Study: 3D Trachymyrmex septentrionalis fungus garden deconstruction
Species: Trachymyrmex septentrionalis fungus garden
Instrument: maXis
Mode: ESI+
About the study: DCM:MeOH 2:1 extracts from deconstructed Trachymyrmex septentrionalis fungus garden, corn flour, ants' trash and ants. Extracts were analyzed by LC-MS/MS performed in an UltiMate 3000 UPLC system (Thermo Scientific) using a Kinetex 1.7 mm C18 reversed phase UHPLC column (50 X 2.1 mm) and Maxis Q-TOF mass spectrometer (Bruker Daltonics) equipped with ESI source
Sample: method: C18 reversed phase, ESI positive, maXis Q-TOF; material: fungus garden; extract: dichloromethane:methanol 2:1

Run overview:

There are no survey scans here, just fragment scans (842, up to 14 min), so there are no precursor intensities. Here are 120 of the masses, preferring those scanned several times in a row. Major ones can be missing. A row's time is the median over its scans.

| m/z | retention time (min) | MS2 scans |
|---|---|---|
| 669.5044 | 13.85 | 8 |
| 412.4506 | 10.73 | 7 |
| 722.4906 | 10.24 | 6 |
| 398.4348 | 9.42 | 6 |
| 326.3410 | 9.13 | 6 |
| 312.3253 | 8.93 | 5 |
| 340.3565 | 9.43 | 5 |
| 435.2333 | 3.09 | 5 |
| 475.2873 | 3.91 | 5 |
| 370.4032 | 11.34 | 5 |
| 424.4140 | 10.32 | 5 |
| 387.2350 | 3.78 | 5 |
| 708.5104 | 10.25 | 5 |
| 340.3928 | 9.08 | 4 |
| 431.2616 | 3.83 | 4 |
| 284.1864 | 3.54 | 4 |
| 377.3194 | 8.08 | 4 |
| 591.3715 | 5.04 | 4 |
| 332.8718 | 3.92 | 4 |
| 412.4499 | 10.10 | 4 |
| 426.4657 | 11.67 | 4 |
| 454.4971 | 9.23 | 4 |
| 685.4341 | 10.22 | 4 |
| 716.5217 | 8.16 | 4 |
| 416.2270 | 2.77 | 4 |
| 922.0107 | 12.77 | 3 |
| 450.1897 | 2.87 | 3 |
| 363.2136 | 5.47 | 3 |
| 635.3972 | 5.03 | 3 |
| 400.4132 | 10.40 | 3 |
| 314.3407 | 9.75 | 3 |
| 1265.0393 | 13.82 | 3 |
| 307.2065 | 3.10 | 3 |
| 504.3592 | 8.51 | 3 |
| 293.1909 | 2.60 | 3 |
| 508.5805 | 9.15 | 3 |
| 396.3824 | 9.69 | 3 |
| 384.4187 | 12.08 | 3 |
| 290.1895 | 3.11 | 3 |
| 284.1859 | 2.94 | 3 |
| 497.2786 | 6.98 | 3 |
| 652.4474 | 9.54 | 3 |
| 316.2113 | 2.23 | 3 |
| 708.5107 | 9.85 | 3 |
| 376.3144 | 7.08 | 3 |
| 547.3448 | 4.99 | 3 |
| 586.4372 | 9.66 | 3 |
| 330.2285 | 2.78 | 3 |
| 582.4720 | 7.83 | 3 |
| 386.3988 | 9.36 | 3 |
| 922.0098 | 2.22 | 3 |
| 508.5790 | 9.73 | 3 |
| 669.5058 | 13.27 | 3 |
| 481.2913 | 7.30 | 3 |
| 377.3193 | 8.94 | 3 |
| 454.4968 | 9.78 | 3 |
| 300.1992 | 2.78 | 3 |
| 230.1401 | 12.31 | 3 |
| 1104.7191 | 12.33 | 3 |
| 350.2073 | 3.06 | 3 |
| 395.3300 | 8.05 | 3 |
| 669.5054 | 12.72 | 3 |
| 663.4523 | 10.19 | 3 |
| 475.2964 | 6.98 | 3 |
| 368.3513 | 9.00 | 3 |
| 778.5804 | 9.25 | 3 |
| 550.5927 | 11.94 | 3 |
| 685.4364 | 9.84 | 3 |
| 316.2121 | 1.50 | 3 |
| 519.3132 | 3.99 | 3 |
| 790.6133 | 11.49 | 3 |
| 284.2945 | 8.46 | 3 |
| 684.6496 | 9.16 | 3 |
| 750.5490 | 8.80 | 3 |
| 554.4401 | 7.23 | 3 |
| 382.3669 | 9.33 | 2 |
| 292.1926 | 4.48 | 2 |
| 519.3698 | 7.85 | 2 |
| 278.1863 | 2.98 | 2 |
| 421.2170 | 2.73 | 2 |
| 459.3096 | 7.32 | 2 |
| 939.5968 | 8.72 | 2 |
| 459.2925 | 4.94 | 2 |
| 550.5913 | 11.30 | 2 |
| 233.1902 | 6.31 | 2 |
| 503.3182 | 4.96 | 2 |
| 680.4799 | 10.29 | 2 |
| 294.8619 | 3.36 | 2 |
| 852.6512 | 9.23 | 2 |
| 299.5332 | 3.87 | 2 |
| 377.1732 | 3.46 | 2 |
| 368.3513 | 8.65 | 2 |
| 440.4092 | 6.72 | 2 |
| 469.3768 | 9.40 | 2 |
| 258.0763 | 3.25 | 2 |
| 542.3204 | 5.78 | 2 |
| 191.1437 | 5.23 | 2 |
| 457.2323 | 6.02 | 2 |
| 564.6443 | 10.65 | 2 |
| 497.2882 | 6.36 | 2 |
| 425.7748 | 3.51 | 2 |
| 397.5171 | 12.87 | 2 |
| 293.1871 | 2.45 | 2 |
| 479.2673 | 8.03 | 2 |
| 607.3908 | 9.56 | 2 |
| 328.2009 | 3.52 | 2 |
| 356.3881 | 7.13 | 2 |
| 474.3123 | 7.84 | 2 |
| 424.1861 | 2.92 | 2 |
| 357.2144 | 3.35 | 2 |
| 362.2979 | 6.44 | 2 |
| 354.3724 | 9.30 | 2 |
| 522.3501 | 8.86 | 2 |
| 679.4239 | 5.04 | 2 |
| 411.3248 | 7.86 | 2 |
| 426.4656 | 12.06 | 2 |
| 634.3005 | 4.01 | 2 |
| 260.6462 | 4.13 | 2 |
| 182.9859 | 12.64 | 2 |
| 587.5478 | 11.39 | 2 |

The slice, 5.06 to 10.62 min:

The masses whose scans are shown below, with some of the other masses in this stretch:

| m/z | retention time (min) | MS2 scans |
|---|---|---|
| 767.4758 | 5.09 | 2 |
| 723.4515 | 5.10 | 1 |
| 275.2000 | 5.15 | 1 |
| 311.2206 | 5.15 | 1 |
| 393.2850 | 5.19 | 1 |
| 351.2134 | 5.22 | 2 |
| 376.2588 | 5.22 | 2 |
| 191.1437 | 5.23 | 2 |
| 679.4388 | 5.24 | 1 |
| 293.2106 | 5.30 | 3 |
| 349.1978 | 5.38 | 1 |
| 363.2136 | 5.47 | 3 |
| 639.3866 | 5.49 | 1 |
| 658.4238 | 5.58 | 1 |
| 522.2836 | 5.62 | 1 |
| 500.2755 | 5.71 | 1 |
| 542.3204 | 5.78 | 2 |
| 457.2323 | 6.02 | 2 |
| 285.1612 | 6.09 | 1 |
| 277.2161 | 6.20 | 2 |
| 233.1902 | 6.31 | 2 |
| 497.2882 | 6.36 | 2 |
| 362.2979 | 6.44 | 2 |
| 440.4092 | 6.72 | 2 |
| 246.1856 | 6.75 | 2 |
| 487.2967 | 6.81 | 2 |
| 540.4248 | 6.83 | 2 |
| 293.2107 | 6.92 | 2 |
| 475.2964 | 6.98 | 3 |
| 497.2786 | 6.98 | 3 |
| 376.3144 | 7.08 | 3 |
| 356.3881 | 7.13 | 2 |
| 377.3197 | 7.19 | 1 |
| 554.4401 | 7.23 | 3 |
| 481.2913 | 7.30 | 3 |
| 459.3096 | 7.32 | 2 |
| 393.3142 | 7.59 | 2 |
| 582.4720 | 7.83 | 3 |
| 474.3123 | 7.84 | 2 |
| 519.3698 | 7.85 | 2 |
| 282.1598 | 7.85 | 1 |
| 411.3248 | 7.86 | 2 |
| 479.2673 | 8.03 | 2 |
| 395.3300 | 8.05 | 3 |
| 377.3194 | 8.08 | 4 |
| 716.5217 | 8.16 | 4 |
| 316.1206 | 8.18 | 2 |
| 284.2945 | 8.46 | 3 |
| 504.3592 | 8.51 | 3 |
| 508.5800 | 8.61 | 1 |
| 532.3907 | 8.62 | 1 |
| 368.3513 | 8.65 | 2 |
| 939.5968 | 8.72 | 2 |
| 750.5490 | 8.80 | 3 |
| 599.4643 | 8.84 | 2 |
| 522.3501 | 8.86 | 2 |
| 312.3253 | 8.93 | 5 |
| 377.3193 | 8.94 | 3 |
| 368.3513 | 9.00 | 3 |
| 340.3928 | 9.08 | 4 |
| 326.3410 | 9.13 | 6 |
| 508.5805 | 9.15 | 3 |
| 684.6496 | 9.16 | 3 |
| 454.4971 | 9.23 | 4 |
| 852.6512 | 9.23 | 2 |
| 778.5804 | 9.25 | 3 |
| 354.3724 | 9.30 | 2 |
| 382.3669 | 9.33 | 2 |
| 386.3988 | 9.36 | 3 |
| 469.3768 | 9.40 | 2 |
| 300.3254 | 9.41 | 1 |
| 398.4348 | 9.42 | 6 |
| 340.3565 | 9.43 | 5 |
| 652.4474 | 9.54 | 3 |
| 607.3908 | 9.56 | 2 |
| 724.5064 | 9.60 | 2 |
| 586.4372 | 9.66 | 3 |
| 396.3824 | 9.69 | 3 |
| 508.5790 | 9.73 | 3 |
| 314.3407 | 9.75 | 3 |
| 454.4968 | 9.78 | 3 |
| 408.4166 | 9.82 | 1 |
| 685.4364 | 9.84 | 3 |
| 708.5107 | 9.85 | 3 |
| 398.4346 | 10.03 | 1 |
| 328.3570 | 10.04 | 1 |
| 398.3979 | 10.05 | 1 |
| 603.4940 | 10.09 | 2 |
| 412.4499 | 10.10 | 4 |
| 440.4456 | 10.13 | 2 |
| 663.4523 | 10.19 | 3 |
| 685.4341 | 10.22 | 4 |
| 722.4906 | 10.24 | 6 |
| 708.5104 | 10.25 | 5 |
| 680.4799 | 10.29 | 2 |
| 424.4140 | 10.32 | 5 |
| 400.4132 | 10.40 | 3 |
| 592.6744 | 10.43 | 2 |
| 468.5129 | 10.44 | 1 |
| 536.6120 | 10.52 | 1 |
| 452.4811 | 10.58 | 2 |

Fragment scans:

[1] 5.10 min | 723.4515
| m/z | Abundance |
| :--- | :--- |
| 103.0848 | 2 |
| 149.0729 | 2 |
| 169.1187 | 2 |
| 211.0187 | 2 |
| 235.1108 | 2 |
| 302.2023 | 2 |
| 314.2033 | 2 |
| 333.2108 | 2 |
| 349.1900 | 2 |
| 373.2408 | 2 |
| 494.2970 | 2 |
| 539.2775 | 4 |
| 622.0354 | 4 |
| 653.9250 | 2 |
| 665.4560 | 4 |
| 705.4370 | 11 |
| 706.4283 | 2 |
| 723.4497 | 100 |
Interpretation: Mass differences fit NH3 to 706.4283. No confident formula. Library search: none.

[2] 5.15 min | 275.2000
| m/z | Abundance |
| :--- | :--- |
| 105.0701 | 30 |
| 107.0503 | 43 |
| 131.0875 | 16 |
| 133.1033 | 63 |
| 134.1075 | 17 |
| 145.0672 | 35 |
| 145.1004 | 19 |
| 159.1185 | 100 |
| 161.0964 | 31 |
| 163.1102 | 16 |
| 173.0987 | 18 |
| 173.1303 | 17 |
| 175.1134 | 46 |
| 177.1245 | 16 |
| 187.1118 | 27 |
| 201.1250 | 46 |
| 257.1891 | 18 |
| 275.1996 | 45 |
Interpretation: Tentative composition C18H27O2+. Another ion of the same compound would help confirm this. Some main peaks are unassigned, so the spectrum may be mixed.

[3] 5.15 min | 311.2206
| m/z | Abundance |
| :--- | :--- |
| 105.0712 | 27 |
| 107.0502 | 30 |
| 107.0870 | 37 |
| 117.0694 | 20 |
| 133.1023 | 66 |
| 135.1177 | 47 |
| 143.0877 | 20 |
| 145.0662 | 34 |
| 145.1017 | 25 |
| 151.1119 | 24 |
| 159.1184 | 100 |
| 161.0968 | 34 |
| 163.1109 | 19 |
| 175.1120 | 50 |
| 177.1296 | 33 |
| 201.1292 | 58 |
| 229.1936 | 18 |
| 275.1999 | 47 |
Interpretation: The ion is C18H31O4+.
Peaks: 105.0712 C8H9+; 107.0502 C7H7O+; 107.0870 C8H11+; 117.0694 C9H9+; 133.1023 C10H13+ loss of C8H18O4; 135.1177 C10H15+ loss of C8H16O4; 145.0662 C10H9O+; 145.1017 C11H13+; 151.1119 C10H15O+ loss of C8H16O3; 159.1184 C12H15+; 161.0968 C11H13O+; 275.1999 C18H27O2+ loss of 2 H2O

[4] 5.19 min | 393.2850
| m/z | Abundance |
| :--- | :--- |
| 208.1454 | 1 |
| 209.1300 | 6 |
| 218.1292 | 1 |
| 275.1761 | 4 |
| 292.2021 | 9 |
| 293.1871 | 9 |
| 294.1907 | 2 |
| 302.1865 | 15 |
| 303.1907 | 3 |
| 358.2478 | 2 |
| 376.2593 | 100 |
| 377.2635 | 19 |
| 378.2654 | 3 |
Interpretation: [M+NH4]+ of C21H33N3O3; best candidate, uncertain: CC(C)(C)C(=O)Nc1cc(NC(=O)C(C)(C)C)cc(NC(=O)C(C)(C)C)c1. Likely class: Benzene and substituted derivatives.
Candidates for C21H33N3O3 [M+NH4]+, with the chance of each: CC(C)(C)C(=O)Nc1cc(NC(=O)C(C)(C)C)cc(NC(=O)C(C)(C)C)c1, p=67%; N-[3,5-bis(2-methylbutanoylamino)phenyl]-2-methylbutanamide, CCC(C)C(=O)Nc1cc(NC(=O)C(C)CC)cc(NC(=O)C(C)CC)c1, p=5%; something else, p=28%
Peaks: 209.1300 C11H17N2O2+ loss of C10H20N2O; 292.2021 C16H26N3O2+ loss of C5H11NO; 293.1871 C16H25N2O3+ loss of C5H12N2; 376.2593 C21H34N3O3+ loss of NH3

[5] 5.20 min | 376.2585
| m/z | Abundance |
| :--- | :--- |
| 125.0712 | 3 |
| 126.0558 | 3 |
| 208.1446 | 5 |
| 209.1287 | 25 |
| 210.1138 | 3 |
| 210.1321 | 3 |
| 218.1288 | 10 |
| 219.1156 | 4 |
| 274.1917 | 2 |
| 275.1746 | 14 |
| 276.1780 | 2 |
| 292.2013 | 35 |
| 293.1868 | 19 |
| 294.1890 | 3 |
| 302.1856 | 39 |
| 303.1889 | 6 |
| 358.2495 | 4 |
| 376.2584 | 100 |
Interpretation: Elutes with scan 4, and the two masses fit one molecule, C21H33N3O3, as [M+NH4]+ there and [M+H]+ here. [M+H]+ of C21H33N3O3, probably CC(C)(C)C(=O)Nc1cc(NC(=O)C(C)(C)C)cc(NC(=O)C(C)(C)C)c1. Likely class: Benzene and substituted derivatives.
Candidates for C21H33N3O3 [M+H]+, with the chance of each: CC(C)(C)C(=O)Nc1cc(NC(=O)C(C)(C)C)cc(NC(=O)C(C)(C)C)c1, p=71%; something else, p=29%
Peaks: 125.0712 C6H9N2O+; 126.0558 C6H8NO2+; 208.1446 C11H18N3O+ loss of C10H16O2; 209.1287 C11H17N2O2+ loss of C10H17NO; 210.1138 C11H16NO3+ loss of C10H18N2; 218.1288 C12H16N3O+ loss of C9H18O2; 275.1746 C16H23N2O2+ loss of C5H11NO; 292.2013 C16H26N3O2+ loss of C5H8O; 293.1868 C16H25N2O3+ loss of C5H9N; 302.1856 C17H24N3O2+ loss of C4H10O; 358.2495 C21H32N3O2+ loss of H2O; 376.2584 precursor

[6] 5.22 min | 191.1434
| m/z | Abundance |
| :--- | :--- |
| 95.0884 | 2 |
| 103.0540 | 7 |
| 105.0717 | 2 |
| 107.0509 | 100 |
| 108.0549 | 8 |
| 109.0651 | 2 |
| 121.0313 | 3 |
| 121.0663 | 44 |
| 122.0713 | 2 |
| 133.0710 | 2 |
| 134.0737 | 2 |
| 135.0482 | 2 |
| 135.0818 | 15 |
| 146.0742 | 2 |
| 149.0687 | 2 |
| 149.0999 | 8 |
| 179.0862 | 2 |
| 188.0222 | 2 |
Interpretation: Tentative composition C13H19O+. The call may need more than this one scan. Some main peaks are unassigned, so the spectrum may be mixed.

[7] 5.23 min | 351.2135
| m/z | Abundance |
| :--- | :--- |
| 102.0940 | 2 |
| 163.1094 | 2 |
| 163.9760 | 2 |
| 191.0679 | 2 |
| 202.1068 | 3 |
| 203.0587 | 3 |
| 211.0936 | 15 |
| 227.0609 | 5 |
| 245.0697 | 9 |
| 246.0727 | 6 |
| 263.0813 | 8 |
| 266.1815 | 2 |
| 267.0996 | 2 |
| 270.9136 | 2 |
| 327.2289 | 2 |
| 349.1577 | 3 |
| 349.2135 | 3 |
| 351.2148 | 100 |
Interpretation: The ion is C18H32NaO5+. A better scan would help confirm this.

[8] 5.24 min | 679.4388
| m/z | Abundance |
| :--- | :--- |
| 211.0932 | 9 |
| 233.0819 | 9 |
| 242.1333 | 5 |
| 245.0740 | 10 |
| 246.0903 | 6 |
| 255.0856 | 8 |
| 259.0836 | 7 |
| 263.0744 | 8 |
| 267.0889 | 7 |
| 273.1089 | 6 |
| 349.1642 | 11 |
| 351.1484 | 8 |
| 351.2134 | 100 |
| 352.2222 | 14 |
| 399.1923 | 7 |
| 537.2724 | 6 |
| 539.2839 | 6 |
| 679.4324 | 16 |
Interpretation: A weak lead: FA 18:2;O3, C18H32O5, [2M+Na]+. Another ion of the same compound would help confirm this.
Peaks: 233.0819 C13H13O4+; 259.0836 C11H15O7+; 263.0744 C8H16NaO8+; 267.0889 C13H15O6+; 273.1089 C14H18NaO4+; 537.2724 C26H42NaO10+ loss of C10H22; 539.2839 C26H44NaO10+ loss of C10H20

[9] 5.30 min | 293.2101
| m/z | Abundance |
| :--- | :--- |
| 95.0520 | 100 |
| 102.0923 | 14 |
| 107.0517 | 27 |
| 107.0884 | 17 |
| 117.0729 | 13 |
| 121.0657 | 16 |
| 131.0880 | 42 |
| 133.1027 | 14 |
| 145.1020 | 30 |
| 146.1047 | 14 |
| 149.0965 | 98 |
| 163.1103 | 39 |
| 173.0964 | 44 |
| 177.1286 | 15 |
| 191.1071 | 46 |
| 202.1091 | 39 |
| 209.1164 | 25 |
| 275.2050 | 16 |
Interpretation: Comes out with scan 8, and together they fit one molecule, C18H32O5, as [2M+Na]+ there and [M+H-2H2O]+ here. The ion is then C18H29O3+.

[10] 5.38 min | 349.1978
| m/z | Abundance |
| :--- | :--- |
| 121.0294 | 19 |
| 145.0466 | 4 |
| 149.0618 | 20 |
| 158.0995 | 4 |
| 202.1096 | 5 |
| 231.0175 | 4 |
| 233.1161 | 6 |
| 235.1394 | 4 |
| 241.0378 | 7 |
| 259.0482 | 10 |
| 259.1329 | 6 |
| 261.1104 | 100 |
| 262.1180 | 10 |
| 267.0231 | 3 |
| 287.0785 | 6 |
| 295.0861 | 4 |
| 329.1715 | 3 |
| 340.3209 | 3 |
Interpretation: Tentative composition C18H30NaO5+. Another ion of the same compound would help confirm this.
Peaks: 121.0294 C7H5O2+; 233.1161 C12H18NaO3+ loss of C6H12O2; 261.1104 C13H18NaO4+ loss of C5H12O

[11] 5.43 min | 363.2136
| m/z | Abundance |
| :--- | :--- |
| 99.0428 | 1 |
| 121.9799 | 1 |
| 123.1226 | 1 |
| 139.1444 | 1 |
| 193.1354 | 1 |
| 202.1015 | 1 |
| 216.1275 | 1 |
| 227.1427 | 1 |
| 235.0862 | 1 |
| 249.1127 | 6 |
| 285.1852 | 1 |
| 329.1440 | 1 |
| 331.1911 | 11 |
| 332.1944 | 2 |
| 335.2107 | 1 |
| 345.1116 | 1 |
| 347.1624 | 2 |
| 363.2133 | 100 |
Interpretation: Tentative composition C19H32NaO5+. A better scan would help confirm this.
Peaks: 99.0428 C3H8NaO2+; 331.1911 C18H28NaO4+ loss of CH4O; 363.2133 precursor

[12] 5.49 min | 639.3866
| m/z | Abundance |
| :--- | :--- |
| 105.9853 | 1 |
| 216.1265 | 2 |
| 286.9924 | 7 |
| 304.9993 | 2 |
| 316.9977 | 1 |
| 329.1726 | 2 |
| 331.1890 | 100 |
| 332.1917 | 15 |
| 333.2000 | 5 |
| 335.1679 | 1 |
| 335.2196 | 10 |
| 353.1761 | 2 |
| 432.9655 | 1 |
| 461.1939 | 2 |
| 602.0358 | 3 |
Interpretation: Tentative composition C36H56NaO8+. A better scan would help confirm this.
Peaks: 331.1890 C18H28NaO4+; 335.2196 C18H32NaO4+

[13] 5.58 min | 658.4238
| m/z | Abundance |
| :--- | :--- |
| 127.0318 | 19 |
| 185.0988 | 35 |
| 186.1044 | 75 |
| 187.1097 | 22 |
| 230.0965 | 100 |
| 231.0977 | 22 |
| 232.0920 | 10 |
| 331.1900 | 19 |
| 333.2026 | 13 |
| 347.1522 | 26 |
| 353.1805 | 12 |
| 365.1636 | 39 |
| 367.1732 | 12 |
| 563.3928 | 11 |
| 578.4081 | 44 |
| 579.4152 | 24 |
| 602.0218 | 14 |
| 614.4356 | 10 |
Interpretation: Mass differences fit CO2 to 614.4356. No confident formula. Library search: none.

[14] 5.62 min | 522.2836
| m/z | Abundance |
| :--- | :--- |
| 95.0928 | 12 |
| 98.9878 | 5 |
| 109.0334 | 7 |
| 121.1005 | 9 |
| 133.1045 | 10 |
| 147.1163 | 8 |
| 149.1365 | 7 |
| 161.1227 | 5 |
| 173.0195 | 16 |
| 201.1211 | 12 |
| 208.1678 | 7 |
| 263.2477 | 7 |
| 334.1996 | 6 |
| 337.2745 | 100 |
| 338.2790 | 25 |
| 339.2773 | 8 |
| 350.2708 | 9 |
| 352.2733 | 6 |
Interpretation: Tentative composition C24H45NO9P+. Likely class: Glycerophospholipids.
Peaks: 121.1005 C9H13+; 147.1163 C11H15+; 337.2745 C21H37O3+ loss of C3H8NO6P; 350.2708 C21H36NO3+ loss of C3H9O6P

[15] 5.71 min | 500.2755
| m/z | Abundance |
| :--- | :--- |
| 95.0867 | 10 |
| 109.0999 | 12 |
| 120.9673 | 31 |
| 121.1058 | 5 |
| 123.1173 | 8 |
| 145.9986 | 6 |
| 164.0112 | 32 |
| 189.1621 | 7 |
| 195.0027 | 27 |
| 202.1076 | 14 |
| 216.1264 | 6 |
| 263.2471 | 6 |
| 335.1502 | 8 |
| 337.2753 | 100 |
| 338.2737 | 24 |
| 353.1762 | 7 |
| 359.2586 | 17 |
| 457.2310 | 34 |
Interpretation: Likely the lipid LPE 18:2 (C23H44NO7P, [M+Na]+).
Peaks: 95.0867 C7H11+; 123.1173 C9H15+; 145.9986 C2H6NNaO3P+; 195.0027 C3H9NaO6P+; 202.1076 C9H16NO4+; 337.2753 C21H37O3+ loss of C2H7NNaO4P; 359.2586 C21H36NaO3+ loss of C2H8NO4P

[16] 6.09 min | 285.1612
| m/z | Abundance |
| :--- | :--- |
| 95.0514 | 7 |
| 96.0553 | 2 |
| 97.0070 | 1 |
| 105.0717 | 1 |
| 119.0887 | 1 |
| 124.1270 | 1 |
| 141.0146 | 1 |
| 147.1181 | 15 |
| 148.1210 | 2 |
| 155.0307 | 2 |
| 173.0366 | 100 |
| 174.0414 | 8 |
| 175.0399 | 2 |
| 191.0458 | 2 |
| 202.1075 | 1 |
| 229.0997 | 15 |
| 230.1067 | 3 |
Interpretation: Likely formula C15H25O3P ([M+H]+, ion C15H26O3P+). Likely class: Benzene and substituted derivatives.
Peaks: 147.1181 C11H15+ loss of C4H11O3P; 173.0366 C7H10O3P+ loss of C8H16; 229.0997 C11H18O3P+ loss of C4H8

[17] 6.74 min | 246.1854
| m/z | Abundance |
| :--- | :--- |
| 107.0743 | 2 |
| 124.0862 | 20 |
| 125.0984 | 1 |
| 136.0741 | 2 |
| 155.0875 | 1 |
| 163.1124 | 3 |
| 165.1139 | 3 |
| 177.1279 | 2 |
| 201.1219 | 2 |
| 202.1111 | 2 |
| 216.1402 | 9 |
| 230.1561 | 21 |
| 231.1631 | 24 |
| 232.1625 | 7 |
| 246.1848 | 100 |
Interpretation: The ion is C16H24NO+.
Peaks: 163.1124 C11H15O+ loss of C5H9N; 177.1279 C12H17O+ loss of C4H7N; 216.1402 C14H18NO+ loss of C2H6; 230.1561 C15H20NO+ loss of CH4; 231.1631 C15H21NO+•; 246.1848 precursor

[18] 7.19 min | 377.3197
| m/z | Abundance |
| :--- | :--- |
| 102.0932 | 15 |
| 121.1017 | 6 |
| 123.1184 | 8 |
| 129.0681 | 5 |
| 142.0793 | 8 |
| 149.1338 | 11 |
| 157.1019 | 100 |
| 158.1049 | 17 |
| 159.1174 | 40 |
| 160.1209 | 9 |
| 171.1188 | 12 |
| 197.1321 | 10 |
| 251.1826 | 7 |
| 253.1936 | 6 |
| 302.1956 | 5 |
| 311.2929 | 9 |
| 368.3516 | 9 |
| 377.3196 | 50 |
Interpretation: The ion is C28H41+. Another ion of the same compound would help confirm this.
Peaks: 121.1017 C9H13+; 149.1338 C11H17+; 157.1019 C12H13+; 159.1174 C12H15+; 197.1321 C15H17+ loss of C13H24; 377.3196 precursor

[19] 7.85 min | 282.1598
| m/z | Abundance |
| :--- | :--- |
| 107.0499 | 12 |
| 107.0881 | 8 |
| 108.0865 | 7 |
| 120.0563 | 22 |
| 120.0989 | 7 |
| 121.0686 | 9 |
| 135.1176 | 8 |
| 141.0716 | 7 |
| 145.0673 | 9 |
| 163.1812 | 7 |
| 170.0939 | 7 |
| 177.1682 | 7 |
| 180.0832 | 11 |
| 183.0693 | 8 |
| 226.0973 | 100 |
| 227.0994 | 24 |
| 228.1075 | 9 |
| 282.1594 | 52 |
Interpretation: Likely formula C17H19N3O ([M+H]+, ion C17H20N3O+).
Peaks: 107.0499 C7H7O+ loss of C10H13N3; 120.0563 C6H6N3+ loss of C11H14O; 135.1176 C10H15+ loss of C7H5N3O; 226.0973 C13H12N3O+ loss of C4H8; 282.1594 precursor

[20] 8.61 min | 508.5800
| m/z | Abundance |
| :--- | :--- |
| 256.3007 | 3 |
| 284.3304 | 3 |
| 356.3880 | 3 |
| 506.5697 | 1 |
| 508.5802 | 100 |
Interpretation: The ion is C35H74N+. Likely class: Organonitrogen compounds.
Candidates, with the chance of each: dimethyl-octadecyl-pentadecylazanium, CCCCCCCCCCCCCCCCCC[N+](C)(C)CCCCCCCCCCCCCCC as [M]+, p=26%; N-hexadecyl-N-methyloctadecan-1-amine, CCCCCCCCCCCCCCCCCCN(C)CCCCCCCCCCCCCCCC as [M+H]+, p=15%; something else, p=59%
Peaks: 256.3007 C17H38N+; 284.3304 C19H42N+; 508.5802 precursor

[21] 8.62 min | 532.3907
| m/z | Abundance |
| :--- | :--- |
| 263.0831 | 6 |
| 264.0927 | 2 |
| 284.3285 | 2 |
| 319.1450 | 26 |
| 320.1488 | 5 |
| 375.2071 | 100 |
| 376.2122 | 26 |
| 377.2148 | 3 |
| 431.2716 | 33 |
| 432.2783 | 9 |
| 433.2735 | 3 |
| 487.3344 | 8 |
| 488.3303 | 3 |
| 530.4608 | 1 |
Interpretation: The ion is C32H55NO3P+. Likely class: Benzene and substituted derivatives.
Peaks: 263.0831 C14H16O3P+; 319.1450 C18H24O3P+; 375.2071 C22H32O3P+ loss of C10H23N; 431.2716 C26H40O3P+ loss of C6H15N; 487.3344 C30H48O3P+ loss of C2H7N

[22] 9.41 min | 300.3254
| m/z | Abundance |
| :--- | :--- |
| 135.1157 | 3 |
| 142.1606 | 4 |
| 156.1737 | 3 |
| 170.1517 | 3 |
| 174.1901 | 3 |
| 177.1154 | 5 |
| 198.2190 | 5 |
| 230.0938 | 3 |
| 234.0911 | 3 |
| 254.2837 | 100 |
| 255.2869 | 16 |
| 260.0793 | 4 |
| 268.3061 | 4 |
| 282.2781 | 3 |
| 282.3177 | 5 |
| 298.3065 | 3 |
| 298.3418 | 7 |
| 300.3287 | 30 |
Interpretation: The ion is C19H42NO+.
Peaks: 254.2837 C17H36N+ loss of C2H6O; 282.3177 C19H40N+ loss of H2O; 300.3287 precursor

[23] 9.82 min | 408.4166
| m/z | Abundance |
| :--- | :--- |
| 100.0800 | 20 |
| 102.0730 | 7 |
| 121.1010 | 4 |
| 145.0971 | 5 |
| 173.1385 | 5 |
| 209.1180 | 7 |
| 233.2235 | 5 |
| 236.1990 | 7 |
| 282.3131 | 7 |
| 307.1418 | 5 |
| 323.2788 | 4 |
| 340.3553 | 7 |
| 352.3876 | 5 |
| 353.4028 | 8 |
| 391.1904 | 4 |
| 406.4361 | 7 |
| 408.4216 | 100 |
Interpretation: Tentative composition C27H54NO+. A better scan would help confirm this.

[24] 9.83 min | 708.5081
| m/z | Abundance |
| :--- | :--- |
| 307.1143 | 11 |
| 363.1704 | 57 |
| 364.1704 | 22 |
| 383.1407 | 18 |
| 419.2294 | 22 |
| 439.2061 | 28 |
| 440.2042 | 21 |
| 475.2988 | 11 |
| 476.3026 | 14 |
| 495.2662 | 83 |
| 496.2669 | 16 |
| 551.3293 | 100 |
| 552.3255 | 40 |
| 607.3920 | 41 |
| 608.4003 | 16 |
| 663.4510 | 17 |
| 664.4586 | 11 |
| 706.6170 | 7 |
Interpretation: Mass differences fit C2H7N to 663.4510. No confident formula. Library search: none.

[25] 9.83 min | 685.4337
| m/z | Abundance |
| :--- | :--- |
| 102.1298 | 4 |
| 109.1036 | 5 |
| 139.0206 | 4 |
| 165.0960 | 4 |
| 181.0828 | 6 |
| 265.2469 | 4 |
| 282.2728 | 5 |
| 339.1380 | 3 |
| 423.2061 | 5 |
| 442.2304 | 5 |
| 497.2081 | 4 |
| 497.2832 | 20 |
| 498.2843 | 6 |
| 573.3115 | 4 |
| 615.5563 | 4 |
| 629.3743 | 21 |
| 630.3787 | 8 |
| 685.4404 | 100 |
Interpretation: Tentative composition C42H63NaO4P+. Another ion of the same compound would help confirm this.

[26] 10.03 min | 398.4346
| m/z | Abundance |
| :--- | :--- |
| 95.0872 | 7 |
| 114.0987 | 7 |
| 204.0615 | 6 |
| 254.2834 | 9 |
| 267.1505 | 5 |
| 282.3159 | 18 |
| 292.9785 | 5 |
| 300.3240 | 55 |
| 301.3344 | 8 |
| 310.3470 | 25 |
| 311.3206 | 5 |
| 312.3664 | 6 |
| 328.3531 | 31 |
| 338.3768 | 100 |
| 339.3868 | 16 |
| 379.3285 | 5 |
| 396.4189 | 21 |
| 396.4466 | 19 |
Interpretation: Tentative composition C26H56NO+. A better scan would help confirm this.

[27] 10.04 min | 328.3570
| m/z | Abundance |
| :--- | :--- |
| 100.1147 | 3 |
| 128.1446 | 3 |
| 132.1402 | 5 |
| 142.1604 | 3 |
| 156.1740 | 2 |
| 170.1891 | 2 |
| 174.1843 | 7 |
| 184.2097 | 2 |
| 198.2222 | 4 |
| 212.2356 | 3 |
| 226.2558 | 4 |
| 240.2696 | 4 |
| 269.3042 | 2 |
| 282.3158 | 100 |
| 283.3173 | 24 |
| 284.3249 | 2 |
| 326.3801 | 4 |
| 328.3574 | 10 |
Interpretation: Likely formula C21H45NO ([M+H]+, ion C21H46NO+). A better scan would help confirm this.
Peaks: 198.2222 C13H28N+ loss of C8H18O; 282.3158 C19H40N+ loss of C2H6O; 328.3574 precursor

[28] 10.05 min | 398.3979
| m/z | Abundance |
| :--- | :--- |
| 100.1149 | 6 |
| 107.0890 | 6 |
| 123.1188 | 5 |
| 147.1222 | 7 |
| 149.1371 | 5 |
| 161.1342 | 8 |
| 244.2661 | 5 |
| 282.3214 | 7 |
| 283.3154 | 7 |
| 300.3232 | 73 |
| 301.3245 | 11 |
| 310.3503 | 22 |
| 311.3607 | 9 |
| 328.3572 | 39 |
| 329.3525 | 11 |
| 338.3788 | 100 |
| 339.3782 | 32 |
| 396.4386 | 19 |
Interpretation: The ion is C25H52NO2+. A better scan would help confirm this.

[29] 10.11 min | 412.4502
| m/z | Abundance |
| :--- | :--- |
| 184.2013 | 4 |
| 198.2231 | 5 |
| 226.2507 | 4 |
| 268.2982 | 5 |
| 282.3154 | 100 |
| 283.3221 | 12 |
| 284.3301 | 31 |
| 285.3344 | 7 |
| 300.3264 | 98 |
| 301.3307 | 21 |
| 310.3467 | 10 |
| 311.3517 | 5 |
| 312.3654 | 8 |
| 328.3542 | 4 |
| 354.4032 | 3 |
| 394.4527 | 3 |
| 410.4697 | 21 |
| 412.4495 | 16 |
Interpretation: Tentative composition C27H58NO+. A better scan would help confirm this.
Peaks: 198.2231 C13H28N+; 282.3154 C19H40N+ loss of C8H18O; 300.3264 C19H42NO+ loss of C8H16; 310.3467 C21H44N+ loss of C6H14O; 312.3654 C21H46N+ loss of C6H12O; 412.4495 precursor

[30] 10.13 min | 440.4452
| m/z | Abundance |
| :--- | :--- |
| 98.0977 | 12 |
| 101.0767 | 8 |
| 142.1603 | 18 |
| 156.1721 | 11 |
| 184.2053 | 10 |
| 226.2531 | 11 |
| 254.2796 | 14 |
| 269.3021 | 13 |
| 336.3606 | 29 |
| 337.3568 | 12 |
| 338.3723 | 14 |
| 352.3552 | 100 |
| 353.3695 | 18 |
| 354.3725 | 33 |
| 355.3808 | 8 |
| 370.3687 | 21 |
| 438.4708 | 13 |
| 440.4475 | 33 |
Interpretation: Tentative composition C28H58NO2+. A better scan would help confirm this.

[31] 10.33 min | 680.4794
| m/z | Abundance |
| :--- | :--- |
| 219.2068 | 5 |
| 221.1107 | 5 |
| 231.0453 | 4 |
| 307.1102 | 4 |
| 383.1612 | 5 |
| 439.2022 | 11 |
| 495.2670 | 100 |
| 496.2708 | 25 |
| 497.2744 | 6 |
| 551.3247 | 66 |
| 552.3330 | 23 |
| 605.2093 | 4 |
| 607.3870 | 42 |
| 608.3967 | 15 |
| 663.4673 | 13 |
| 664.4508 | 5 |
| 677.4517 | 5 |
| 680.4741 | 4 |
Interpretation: Tentative composition C42H67NO4P+. A better scan would help confirm this.

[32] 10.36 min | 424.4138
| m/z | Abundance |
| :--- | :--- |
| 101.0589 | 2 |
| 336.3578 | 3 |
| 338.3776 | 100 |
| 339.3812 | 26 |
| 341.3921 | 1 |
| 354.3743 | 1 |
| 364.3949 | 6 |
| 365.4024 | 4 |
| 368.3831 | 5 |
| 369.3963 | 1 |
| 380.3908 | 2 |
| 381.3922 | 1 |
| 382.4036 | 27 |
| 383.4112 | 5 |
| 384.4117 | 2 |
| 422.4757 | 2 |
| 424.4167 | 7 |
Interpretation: Tentative composition C27H54NO2+.
Peaks: 338.3776 C23H48N+ loss of C4H6O2; 364.3949 C25H50N+ loss of C2H4O2; 382.4036 C25H52NO+ loss of C2H2O; 424.4167 precursor

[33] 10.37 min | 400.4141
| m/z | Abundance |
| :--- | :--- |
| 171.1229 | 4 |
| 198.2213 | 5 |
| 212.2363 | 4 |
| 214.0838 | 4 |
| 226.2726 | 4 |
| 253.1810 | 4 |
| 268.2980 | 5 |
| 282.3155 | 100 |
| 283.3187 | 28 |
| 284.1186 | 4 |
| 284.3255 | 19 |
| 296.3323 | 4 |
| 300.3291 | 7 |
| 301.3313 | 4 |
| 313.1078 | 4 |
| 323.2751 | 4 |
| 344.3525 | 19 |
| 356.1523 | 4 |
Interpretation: Tentative composition C25H54NO2+. A better scan would help confirm this.
Peaks: 198.2213 C13H28N+; 282.3155 C19H40N+ loss of C6H14O2; 300.3291 C19H42NO+ loss of C6H12O; 344.3525 C21H46NO2+ loss of C4H8

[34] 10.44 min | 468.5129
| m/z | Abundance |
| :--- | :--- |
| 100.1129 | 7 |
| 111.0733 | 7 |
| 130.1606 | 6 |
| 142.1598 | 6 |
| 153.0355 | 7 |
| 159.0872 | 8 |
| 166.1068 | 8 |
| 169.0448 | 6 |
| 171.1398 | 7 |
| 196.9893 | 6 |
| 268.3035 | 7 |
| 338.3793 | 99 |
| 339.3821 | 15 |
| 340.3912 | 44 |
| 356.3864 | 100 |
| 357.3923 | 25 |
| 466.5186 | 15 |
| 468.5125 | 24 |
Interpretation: Tentative composition C31H66NO+. A better scan would help confirm this.

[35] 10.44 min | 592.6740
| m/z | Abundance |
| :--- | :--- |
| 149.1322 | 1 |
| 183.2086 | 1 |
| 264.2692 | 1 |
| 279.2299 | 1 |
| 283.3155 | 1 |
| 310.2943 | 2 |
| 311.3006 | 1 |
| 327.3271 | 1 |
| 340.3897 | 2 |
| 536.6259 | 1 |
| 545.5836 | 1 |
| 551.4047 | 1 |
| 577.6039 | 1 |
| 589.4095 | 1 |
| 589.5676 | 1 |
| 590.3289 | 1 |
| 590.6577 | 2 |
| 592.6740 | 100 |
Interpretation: The ion is C41H86N+. A better scan would help confirm this.

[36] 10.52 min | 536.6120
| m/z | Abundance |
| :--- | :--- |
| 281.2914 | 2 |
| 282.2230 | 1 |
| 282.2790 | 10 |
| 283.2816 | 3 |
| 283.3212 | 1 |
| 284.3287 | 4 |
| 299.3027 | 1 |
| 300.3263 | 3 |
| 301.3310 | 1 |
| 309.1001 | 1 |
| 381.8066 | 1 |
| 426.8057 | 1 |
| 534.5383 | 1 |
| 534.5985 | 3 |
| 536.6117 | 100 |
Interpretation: Tentative composition C37H78N+.

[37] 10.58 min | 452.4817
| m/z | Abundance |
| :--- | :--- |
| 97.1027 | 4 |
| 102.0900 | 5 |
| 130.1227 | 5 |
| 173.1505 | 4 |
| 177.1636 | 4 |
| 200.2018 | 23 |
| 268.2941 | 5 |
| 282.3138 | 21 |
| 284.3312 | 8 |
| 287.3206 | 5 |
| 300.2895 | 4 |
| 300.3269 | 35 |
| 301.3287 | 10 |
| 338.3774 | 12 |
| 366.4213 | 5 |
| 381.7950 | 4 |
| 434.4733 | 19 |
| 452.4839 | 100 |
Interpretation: Tentative composition C30H62NO+.
Candidates for C30H61NO [M+H]+, with the chance of each: N-octadecyldodecanamide, CCCCCCCCCCCCCCCCCCNC(=O)CCCCCCCCCCC, p=38%; N-tetradecylhexadecanamide, CCCCCCCCCCCCCCCC(=O)NCCCCCCCCCCCCCC, p=4%; N-dodecyloctadecanamide, CCCCCCCCCCCCCCCCCC(=O)NCCCCCCCCCCCC, p=3%; something else, p=55%
Peaks: 130.1227 C7H16NO+; 177.1636 C13H21+; 200.2018 C12H26NO+; 284.3312 C19H42N+ loss of C11H20O; 300.3269 C19H42NO+ loss of C11H20; 338.3774 C23H48N+ loss of C7H14O; 434.4733 C30H60N+ loss of H2O; 452.4839 precursor

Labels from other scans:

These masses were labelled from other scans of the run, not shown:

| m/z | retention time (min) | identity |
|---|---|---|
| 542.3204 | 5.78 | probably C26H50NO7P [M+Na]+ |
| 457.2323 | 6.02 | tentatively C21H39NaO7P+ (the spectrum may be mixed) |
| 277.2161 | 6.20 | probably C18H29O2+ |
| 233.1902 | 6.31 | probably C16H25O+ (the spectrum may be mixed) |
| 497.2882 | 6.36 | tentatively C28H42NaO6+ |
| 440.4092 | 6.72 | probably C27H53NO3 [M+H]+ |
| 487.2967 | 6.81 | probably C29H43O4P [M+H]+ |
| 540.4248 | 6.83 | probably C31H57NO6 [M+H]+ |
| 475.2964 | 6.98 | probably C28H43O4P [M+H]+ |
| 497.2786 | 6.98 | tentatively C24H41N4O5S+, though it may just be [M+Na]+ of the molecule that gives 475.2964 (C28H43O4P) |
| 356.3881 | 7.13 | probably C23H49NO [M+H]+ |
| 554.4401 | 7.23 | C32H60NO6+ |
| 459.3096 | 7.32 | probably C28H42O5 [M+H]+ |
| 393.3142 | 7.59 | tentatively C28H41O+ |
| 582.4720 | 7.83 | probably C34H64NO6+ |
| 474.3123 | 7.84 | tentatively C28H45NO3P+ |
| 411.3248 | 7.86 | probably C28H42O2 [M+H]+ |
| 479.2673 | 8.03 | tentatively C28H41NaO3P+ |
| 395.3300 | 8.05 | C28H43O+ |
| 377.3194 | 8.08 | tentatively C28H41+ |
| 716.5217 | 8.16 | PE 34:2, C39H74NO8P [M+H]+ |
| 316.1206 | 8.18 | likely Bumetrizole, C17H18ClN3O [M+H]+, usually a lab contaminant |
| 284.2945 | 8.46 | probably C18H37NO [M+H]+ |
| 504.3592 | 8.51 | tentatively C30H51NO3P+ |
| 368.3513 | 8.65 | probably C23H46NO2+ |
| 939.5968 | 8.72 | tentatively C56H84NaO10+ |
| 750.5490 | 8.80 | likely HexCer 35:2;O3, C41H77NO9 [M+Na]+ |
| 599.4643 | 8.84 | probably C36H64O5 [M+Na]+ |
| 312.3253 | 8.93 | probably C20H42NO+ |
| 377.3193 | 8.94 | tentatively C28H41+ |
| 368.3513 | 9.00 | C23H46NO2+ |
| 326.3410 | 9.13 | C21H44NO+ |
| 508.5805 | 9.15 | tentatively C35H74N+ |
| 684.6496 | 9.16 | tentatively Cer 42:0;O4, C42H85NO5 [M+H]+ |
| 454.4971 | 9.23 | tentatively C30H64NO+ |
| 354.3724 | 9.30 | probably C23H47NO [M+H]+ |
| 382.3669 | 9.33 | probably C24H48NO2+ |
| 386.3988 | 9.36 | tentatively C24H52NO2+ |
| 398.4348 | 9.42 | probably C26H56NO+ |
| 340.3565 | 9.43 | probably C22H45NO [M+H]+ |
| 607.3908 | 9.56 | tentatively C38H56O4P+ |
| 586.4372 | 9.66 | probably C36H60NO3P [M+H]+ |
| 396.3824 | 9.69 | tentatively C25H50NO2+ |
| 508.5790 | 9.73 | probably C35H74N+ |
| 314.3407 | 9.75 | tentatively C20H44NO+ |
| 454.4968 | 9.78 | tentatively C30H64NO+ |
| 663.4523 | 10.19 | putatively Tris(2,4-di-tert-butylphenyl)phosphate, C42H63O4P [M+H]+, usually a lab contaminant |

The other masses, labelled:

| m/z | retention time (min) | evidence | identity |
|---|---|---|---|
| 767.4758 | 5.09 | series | probably a PEG-type polymer or detergent, in a series 44.026 Da apart in neutral mass |
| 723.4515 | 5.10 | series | probably a PEG-type polymer or detergent, in a series 44.026 Da apart in neutral mass |
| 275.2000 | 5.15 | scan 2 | tentatively C18H27O2+ (the spectrum may be mixed) |
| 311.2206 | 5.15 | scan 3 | C18H31O4+ |
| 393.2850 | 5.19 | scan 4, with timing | probably [M+NH4]+ of the molecule that gives 376.2588 (C21H33N3O3), usually a lab contaminant |
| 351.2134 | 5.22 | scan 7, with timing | probably [M+Na]+ of the molecule that gives 679.4388 (tentatively FA 18:2;O3) |
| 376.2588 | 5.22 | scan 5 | likely CC(C)(C)C(=O)Nc1cc(NC(=O)C(C)(C)C)cc(NC(=O)C(C)(C)C)c1, C21H33N3O3 [M+H]+, usually a lab contaminant |
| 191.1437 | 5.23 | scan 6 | tentatively C13H19O+ (the spectrum may be mixed) |
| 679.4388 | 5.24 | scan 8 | tentatively FA 18:2;O3, C18H32O5 [2M+Na]+ |
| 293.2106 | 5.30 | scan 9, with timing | probably [M+H-2H2O]+ of the molecule that gives 679.4388 (tentatively FA 18:2;O3) |
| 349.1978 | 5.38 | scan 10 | tentatively C18H30NaO5+ |
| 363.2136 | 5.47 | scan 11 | tentatively C19H32NaO5+ |
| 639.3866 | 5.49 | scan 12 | tentatively C36H56NaO8+ |
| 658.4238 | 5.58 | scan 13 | unknown |
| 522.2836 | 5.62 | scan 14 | tentatively C24H45NO9P+ |
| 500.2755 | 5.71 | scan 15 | likely LPE 18:2, C23H44NO7P [M+Na]+ |
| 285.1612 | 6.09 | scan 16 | probably C15H25O3P [M+H]+ |
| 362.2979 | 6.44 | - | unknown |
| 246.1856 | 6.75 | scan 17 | C16H24NO+ |
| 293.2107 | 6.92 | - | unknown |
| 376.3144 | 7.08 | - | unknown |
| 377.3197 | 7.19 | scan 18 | probably C28H41+ |
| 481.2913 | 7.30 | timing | probably [M+Na]+ of the molecule that gives 459.3096 (C28H42O5) |
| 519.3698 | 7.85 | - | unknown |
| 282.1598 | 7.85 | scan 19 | probably C17H19N3O [M+H]+ |
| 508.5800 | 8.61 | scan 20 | C35H74N+ |
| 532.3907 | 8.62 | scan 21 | C32H55NO3P+ |
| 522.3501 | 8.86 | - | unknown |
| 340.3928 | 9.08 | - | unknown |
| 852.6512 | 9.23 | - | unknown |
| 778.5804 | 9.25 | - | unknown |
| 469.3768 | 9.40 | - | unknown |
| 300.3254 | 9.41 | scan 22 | C19H42NO+ |
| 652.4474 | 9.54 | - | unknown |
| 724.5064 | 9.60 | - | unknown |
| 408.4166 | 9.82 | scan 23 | tentatively C27H54NO+ |
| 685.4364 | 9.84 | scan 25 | tentatively C42H63NaO4P+ |
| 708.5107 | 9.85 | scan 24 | unknown |
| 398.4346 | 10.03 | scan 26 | tentatively C26H56NO+ |
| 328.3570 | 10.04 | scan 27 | probably C21H45NO [M+H]+ |
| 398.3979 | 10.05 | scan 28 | probably C25H52NO2+ |
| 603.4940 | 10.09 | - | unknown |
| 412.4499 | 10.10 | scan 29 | tentatively C27H58NO+ |
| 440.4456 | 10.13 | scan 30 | tentatively C28H58NO2+ |
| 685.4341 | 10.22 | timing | probably [M+Na]+ of the molecule that gives 663.4523 (putatively Tris(2,4-di-tert-butylphenyl)phosphate), usually a lab contaminant |
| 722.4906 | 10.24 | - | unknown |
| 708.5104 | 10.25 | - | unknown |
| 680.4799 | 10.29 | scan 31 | tentatively C42H67NO4P+ |
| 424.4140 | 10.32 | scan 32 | tentatively C27H54NO2+ |
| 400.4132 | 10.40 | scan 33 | tentatively C25H54NO2+ |
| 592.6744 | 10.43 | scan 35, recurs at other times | probably C41H86N+ (perhaps background, or a peak's tail) |
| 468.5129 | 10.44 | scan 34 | tentatively C31H66NO+ |
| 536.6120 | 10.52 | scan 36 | tentatively C37H78N+ |
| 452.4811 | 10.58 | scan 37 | tentatively C30H62NO+ |

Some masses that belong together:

- At 5.22 min, 2 masses probably come from one molecule, likely CC(C)(C)C(=O)Nc1cc(NC(=O)C(C)(C)C)cc(NC(=O)C(C)(C)C)c1 (C21H33N3O3), usually a lab contaminant: 376.2588 [M+H]+ and 393.2850 [M+NH4]+.
- At 5.24 min, 3 masses probably come from one molecule, tentatively FA 18:2;O3 (C18H32O5): 679.4388 [2M+Na]+, 351.2134 [M+Na]+ and 293.2106 [M+H-2H2O]+.
- At 7.32 min, 2 masses probably come from one molecule, C28H42O5: 459.3096 [M+H]+ and 481.2913 [M+Na]+.
- At 10.19 min, 2 masses probably come from one molecule, putatively Tris(2,4-di-tert-butylphenyl)phosphate (C42H63O4P), usually a lab contaminant: 663.4523 [M+H]+ and 685.4341 [M+Na]+.